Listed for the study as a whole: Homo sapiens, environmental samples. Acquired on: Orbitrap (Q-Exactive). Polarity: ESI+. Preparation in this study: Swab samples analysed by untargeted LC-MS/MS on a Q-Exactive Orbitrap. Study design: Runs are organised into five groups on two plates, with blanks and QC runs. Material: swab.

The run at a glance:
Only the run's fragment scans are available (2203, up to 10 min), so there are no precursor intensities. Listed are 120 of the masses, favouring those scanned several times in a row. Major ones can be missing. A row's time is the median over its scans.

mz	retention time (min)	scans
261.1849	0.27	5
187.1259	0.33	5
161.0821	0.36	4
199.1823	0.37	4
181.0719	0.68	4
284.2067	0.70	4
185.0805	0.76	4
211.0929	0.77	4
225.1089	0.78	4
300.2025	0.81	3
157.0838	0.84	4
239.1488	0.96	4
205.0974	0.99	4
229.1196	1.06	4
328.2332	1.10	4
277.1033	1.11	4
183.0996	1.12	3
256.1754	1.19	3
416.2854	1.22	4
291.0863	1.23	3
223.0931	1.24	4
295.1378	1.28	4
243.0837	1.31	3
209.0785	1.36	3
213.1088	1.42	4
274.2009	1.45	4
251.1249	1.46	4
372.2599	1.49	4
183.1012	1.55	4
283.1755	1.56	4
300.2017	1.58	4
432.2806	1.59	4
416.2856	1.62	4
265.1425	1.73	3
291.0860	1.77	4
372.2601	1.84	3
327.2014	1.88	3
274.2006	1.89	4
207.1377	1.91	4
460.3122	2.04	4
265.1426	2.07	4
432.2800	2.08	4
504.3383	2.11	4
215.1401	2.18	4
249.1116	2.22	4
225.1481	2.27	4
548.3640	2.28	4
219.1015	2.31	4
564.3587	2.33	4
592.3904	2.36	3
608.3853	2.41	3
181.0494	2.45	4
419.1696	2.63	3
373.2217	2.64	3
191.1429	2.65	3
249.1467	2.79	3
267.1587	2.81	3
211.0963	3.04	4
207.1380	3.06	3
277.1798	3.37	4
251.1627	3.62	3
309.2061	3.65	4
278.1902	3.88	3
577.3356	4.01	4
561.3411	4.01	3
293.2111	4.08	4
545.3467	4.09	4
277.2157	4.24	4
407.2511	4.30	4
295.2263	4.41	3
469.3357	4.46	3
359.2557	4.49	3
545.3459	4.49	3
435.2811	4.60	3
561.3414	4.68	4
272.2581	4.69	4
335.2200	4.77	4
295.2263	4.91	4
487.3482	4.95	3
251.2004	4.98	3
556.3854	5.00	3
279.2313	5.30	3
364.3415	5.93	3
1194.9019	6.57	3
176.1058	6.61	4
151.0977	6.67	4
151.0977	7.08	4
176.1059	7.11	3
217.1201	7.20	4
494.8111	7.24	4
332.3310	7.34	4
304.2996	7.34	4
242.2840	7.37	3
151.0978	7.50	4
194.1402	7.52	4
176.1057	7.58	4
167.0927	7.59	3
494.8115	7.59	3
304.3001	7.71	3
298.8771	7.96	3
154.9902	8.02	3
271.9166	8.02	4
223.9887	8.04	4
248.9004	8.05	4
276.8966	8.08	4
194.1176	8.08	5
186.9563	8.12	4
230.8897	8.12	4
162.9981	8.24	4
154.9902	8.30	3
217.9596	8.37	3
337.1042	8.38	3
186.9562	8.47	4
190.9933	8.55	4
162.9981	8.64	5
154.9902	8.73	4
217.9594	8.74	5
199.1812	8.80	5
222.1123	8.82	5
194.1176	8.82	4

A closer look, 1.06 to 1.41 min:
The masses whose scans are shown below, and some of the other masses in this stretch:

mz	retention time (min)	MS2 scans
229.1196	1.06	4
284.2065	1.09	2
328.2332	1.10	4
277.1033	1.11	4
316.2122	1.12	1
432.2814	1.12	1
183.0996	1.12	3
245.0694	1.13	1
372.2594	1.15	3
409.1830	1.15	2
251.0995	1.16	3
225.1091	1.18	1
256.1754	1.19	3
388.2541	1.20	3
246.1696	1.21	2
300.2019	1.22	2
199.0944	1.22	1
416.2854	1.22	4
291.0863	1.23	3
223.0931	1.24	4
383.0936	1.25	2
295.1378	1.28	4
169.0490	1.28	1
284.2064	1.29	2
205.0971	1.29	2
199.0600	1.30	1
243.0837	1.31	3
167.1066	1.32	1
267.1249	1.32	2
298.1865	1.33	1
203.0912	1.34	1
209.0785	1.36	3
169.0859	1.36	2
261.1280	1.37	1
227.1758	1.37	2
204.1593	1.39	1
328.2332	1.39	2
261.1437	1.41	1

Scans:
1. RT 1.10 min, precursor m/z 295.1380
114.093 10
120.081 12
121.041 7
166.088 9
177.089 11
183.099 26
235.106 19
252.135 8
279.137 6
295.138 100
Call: Unknown.

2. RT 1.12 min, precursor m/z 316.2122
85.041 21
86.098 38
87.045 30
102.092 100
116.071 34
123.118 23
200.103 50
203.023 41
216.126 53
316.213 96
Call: Ion formula probably C16H30NO5+.

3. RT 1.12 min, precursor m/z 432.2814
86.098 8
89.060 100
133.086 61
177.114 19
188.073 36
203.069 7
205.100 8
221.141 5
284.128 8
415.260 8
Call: Likely Nonaethylene glycol, OCCOCCOCCOCCOCCOCCOCCOCCOCCO (C18H38O10, [M+NH4]+). Class: Organooxygen compounds.
Structure candidates for C18H38O10 [M+NH4]+, most likely first:
0.84 Nonaethylene glycol, OCCOCCOCCOCCOCCOCCOCCOCCOCCO
0.16 not listed

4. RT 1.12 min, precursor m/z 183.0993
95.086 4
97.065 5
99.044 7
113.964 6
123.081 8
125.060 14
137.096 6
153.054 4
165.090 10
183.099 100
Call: Unassigned.

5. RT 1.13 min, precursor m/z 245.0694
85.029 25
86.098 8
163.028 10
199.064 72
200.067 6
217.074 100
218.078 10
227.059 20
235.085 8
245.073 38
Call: Reads as metal adduct ion.

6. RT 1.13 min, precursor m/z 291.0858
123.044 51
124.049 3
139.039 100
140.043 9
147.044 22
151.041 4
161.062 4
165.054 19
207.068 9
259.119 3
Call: Level 2: epicatechin | C15H14O6 | [M+H]+ | Oc1cc(O)c2c(c1)OC(c1ccc(O)c(O)c1)C(O)C2 Alternative with the same formula: 3`,4,4`,5,7-Pentahydroxyflavan (Oc1cc(O)c2c(c1)OC(c1ccc(O)c(O)c1)CC2O).

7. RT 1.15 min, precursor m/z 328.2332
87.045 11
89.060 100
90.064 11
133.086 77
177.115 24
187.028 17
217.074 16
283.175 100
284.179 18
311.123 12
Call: Fragment formulas: 283.175 C12H27O7+, 133.086 C6H13O3+, 89.060 C4H9O2+. Ion formula probably C14H34NO7+. Class: Organooxygen compounds.

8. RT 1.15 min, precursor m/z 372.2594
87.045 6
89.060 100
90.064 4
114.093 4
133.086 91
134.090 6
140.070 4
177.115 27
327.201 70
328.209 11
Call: Assigned product ions: 327.201 C14H31O8+, 133.086 C6H13O3+, 89.060 C4H9O2+. Ion formula probably C16H38NO8+.

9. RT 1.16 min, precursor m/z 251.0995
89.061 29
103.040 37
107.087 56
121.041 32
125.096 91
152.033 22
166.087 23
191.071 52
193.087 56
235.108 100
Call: Unknown.

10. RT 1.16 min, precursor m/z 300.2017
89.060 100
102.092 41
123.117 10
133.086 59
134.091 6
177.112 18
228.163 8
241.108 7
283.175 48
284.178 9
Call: Fragments: 283.175 C12H27O7+, 133.086 C6H13O3+, 123.117 C9H15+, 89.060 C4H9O2+. Composition C12H30NO7+; not identified further. Class: Organooxygen compounds.

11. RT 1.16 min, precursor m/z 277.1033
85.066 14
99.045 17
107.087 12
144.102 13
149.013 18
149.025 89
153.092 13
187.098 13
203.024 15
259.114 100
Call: Small ions: 144.102 C7H14NO2+, 99.045 C5H7O2+, 85.066 C5H9O+.

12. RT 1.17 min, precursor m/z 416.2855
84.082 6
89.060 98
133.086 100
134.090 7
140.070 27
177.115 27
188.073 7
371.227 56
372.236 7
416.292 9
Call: Precursor loses C2H7N to 371.227. Ion formula probably C18H42NO9+. Class: Organooxygen compounds.

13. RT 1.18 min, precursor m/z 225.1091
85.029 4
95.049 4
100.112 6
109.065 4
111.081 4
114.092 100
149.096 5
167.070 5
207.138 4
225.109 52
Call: Fragment formulas: 149.096 C10H13O+, 109.065 C7H9O+, 95.049 C6H7O+, 85.029 C4H5O2+. Ion formula probably C10H18NaO4+. Much of the strong signal is not assigned to this ion.

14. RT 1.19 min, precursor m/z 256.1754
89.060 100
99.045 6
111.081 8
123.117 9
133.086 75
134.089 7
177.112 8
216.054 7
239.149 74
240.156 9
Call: Precursor loses NH3 to 239.149. Assigned product ions: 133.086 C6H13O3+, 89.060 C4H9O2+. Likely pentaethylene glycol, OCCOCCOCCOCCOCCO (C10H22O6, [M+NH4]+).
Structure candidates for C10H22O6 [M+NH4]+, most likely first:
0.87 pentaethylene glycol, OCCOCCOCCOCCOCCO
0.13 not listed

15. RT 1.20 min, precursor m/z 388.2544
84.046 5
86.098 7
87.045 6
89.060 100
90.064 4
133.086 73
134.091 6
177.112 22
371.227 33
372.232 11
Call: Precursor loses NH3 to 371.227. Assigned product ions: 133.086 C6H13O3+, 89.060 C4H9O2+. Likely Octaethylene glycol, OCCOCCOCCOCCOCCOCCOCCOCCO (C16H34O9, [M+NH4]+).
Structure candidates for C16H34O9 [M+NH4]+, most likely first:
0.89 Octaethylene glycol, OCCOCCOCCOCCOCCOCCOCCOCCO
0.11 not listed

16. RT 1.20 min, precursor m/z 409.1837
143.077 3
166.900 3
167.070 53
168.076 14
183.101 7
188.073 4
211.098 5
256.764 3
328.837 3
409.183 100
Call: Likely Octaethylene glycol, OCCOCCOCCOCCOCCOCCOCCOCCO (C16H34O9, [M+K]+). This ion alone may not settle the call.

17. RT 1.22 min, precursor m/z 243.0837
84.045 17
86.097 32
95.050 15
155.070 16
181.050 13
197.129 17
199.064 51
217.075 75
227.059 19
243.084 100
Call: No confident match or formula.

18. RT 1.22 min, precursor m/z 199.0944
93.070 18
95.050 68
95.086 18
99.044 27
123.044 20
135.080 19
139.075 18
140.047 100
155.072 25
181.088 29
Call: No annotation.

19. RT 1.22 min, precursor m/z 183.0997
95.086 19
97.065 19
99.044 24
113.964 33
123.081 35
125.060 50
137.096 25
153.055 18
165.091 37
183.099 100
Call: No annotation.

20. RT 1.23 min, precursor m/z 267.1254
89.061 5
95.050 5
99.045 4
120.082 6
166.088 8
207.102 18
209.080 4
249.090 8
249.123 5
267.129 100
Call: Unknown.

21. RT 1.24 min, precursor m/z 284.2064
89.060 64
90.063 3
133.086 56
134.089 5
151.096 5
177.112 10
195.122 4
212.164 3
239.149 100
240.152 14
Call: Precursor loses C2H7N to 239.149. Tentatively 3,6,9,12,15-Pentaoxaheptadecan-1-ol, CCOCCOCCOCCOCCOCCO (C12H26O6, [M+NH4]+). Class: Organooxygen compounds.
Structure candidates for C12H26O6 [M+NH4]+, most likely first:
0.55 3,6,9,12,15-Pentaoxaheptadecan-1-ol, CCOCCOCCOCCOCCOCCO
0.45 not listed

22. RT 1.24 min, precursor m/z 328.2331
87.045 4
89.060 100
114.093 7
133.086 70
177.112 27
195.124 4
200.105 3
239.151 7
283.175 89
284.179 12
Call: Precursor loses C2H7N to 283.175. Tentatively CCOCCOCCOCCOCCOCCOCCO (C14H30O7, [M+NH4]+). Class: Organooxygen compounds.
Structure candidates for C14H30O7 [M+NH4]+, most likely first:
0.62 CCOCCOCCOCCOCCOCCOCCO
0.38 not listed

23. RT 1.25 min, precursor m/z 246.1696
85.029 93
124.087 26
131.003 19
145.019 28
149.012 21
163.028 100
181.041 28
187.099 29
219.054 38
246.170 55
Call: Ion formula probably C12H24NO4+. Much of the strong signal is not assigned to this ion.

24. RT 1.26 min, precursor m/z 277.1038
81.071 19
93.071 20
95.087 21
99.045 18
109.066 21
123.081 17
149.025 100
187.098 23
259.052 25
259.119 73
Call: Small ions: 95.087 C7H11+, 93.071 C7H9+.

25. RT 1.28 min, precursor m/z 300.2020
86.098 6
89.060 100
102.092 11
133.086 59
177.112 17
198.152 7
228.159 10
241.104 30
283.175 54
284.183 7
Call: Fragments: 283.175 C12H27O7+, 228.159 C12H22NO3+, 133.086 C6H13O3+, 89.060 C4H9O2+. Likely Hexaethylene glycol, OCCOCCOCCOCCOCCOCCO (C12H26O7, [M+NH4]+).
Structure candidates for C12H26O7 [M+NH4]+, most likely first:
0.90 Hexaethylene glycol, OCCOCCOCCOCCOCCOCCO
0.10 not listed

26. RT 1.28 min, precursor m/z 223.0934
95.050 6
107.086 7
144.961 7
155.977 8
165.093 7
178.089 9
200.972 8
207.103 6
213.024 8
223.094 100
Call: Composition C10H16NaO4+; not identified further. This scan alone may not settle the call.

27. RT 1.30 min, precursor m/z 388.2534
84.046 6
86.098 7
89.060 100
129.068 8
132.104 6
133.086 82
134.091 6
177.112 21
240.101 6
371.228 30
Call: Precursor loses NH3 to 371.228. Assigned product ions: 133.086 C6H13O3+, 89.060 C4H9O2+. Likely Octaethylene glycol, OCCOCCOCCOCCOCCOCCOCCOCCO (C16H34O9, [M+NH4]+). Class: Organooxygen compounds.
Structure candidates for C16H34O9 [M+NH4]+, most likely first:
0.89 Octaethylene glycol, OCCOCCOCCOCCOCCOCCOCCOCCO
0.11 not listed

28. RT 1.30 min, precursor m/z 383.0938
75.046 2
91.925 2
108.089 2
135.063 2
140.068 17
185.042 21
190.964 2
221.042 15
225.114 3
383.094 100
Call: Precursor loses C6H10O5 to 221.042. C15H20NaO10+; most likely C15H20O10 as [M+Na]+. No structure assigned.
Structure candidates for C15H20O10 [M+Na]+, most likely first:
0.11 Benzoic acid + 1O, 2MeO, O-Hex, COc1cc(C(=O)OC2OC(CO)C(O)C(O)C2O)cc(OC)c1O
0.10 Glucosyringic acid, COc1cc(C(=O)O)cc(OC)c1OC1OC(CO)C(O)C(O)C1O
0.06 COc1cc(C(=O)OC2OC(CO)C(O)C(O)C2O)cc(O)c1OC
0.73 not listed

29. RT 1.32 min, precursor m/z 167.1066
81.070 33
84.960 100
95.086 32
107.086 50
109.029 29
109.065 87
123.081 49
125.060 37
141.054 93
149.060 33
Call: Precursor loses C3H6 to 125.060, C2H4O2 to 107.086. Small ions: 109.065 C7H9O+, 109.029 C6H5O2+, 107.086 C8H11+, 95.086 C7H11+, 81.070 C6H9+.

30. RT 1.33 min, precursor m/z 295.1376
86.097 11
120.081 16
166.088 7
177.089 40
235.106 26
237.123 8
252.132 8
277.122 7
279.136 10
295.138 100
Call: Precursor loses HNCO to 252.132. Small ions: 86.097 C5H12N+. Often a marker: 86.097 (leucine or isoleucine immonium); isomers are possible.

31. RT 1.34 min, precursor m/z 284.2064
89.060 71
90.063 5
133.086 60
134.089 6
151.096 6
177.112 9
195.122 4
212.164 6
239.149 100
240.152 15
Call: Precursor loses C2H7N to 239.149. Assigned product ions: 239.149 C10H23O6+, 89.060 C4H9O2+. Tentatively 3,6,9,12,15-Pentaoxaheptadecan-1-ol, CCOCCOCCOCCOCCOCCO (C12H26O6, [M+NH4]+).
Structure candidates for C12H26O6 [M+NH4]+, most likely first:
0.55 3,6,9,12,15-Pentaoxaheptadecan-1-ol, CCOCCOCCOCCOCCOCCO
0.45 not listed

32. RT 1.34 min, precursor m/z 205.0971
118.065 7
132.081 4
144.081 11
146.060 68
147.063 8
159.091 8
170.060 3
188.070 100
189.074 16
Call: Assigned ions: 188.070 C11H10NO2+, 146.060 C9H8NO+. Tryptophan, C11H12N2O2, [M+H]+, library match (level 2). SMILES NC(Cc1c[nH]c2ccccc12)C(=O)O The spectrum does not separate it from O=C(O)CNCc1c[nH]c2ccccc12. Class: Indoles and derivatives.

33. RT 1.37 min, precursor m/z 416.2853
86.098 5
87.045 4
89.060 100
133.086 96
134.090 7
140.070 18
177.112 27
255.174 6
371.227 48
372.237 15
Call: Assigned ions: 371.227 C16H35O9+, 177.112 C8H17O4+, 133.086 C6H13O3+, 89.060 C4H9O2+, 87.045 C4H7O2+. C18H42NO9+; most likely C18H38O9 as [M+NH4]+. No structure assigned. Class: Organooxygen compounds.
Structure candidates for C18H38O9 [M+NH4]+, most likely first:
0.41 3,6,9,12,15,18,21,24-octaoxahexacosan-1-ol, CCOCCOCCOCCOCCOCCOCCOCCOCCO
0.59 not listed

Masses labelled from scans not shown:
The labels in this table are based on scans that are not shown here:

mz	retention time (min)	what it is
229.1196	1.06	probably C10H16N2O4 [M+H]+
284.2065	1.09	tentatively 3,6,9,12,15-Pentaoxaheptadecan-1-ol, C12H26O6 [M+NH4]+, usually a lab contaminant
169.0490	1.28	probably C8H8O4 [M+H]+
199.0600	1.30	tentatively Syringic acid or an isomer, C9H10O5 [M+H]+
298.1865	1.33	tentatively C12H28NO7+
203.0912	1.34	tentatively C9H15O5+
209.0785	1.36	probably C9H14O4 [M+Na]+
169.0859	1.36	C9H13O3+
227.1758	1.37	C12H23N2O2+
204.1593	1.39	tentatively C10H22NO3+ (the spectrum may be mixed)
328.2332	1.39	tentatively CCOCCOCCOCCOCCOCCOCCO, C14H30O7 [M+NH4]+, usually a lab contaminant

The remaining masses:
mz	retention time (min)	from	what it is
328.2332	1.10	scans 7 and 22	tentatively CCOCCOCCOCCOCCOCCOCCO, C14H30O7 [M+NH4]+, usually a lab contaminant
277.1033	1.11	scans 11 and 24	not assigned
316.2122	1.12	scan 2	tentatively C16H30NO5+
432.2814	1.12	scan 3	likely Nonaethylene glycol, C18H38O10 [M+NH4]+, usually a lab contaminant
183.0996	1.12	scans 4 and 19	not assigned
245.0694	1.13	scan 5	probably a metal adduct ion
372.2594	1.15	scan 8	tentatively C16H38NO8+, in a PEG-type series, so probably a contaminant
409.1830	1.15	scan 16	likely Octaethylene glycol, C16H34O9 [M+K]+, usually a lab contaminant
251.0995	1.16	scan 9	not assigned
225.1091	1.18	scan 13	tentatively C10H18NaO4+ (the spectrum may be mixed)
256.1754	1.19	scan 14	likely pentaethylene glycol, C10H22O6 [M+NH4]+, usually a lab contaminant
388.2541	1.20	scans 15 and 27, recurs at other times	likely Octaethylene glycol, C16H34O9 [M+NH4]+, usually a lab contaminant (perhaps background, or a peak's tail)
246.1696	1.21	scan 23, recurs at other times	tentatively C12H24NO4+ (the spectrum may be mixed) (perhaps background, or a peak's tail)
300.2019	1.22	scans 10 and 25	likely Hexaethylene glycol, C12H26O7 [M+NH4]+, usually a lab contaminant
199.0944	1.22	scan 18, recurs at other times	not assigned (perhaps background, or a peak's tail)
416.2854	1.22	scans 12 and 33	probably C18H38O9 [M+NH4]+, in a PEG-type series, so probably a contaminant
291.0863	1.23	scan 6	putatively epicatechin or an isomer, C15H14O6 [M+H]+
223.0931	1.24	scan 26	probably C10H16NaO4+
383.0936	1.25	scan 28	probably C15H20O10 [M+Na]+
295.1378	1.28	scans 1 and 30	not assigned
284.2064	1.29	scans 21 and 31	tentatively 3,6,9,12,15-Pentaoxaheptadecan-1-ol, C12H26O6 [M+NH4]+, usually a lab contaminant
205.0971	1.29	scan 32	putatively Tryptophan or an isomer, C11H12N2O2 [M+H]+
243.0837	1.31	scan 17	not assigned
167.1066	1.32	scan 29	not assigned
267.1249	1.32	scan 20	not assigned
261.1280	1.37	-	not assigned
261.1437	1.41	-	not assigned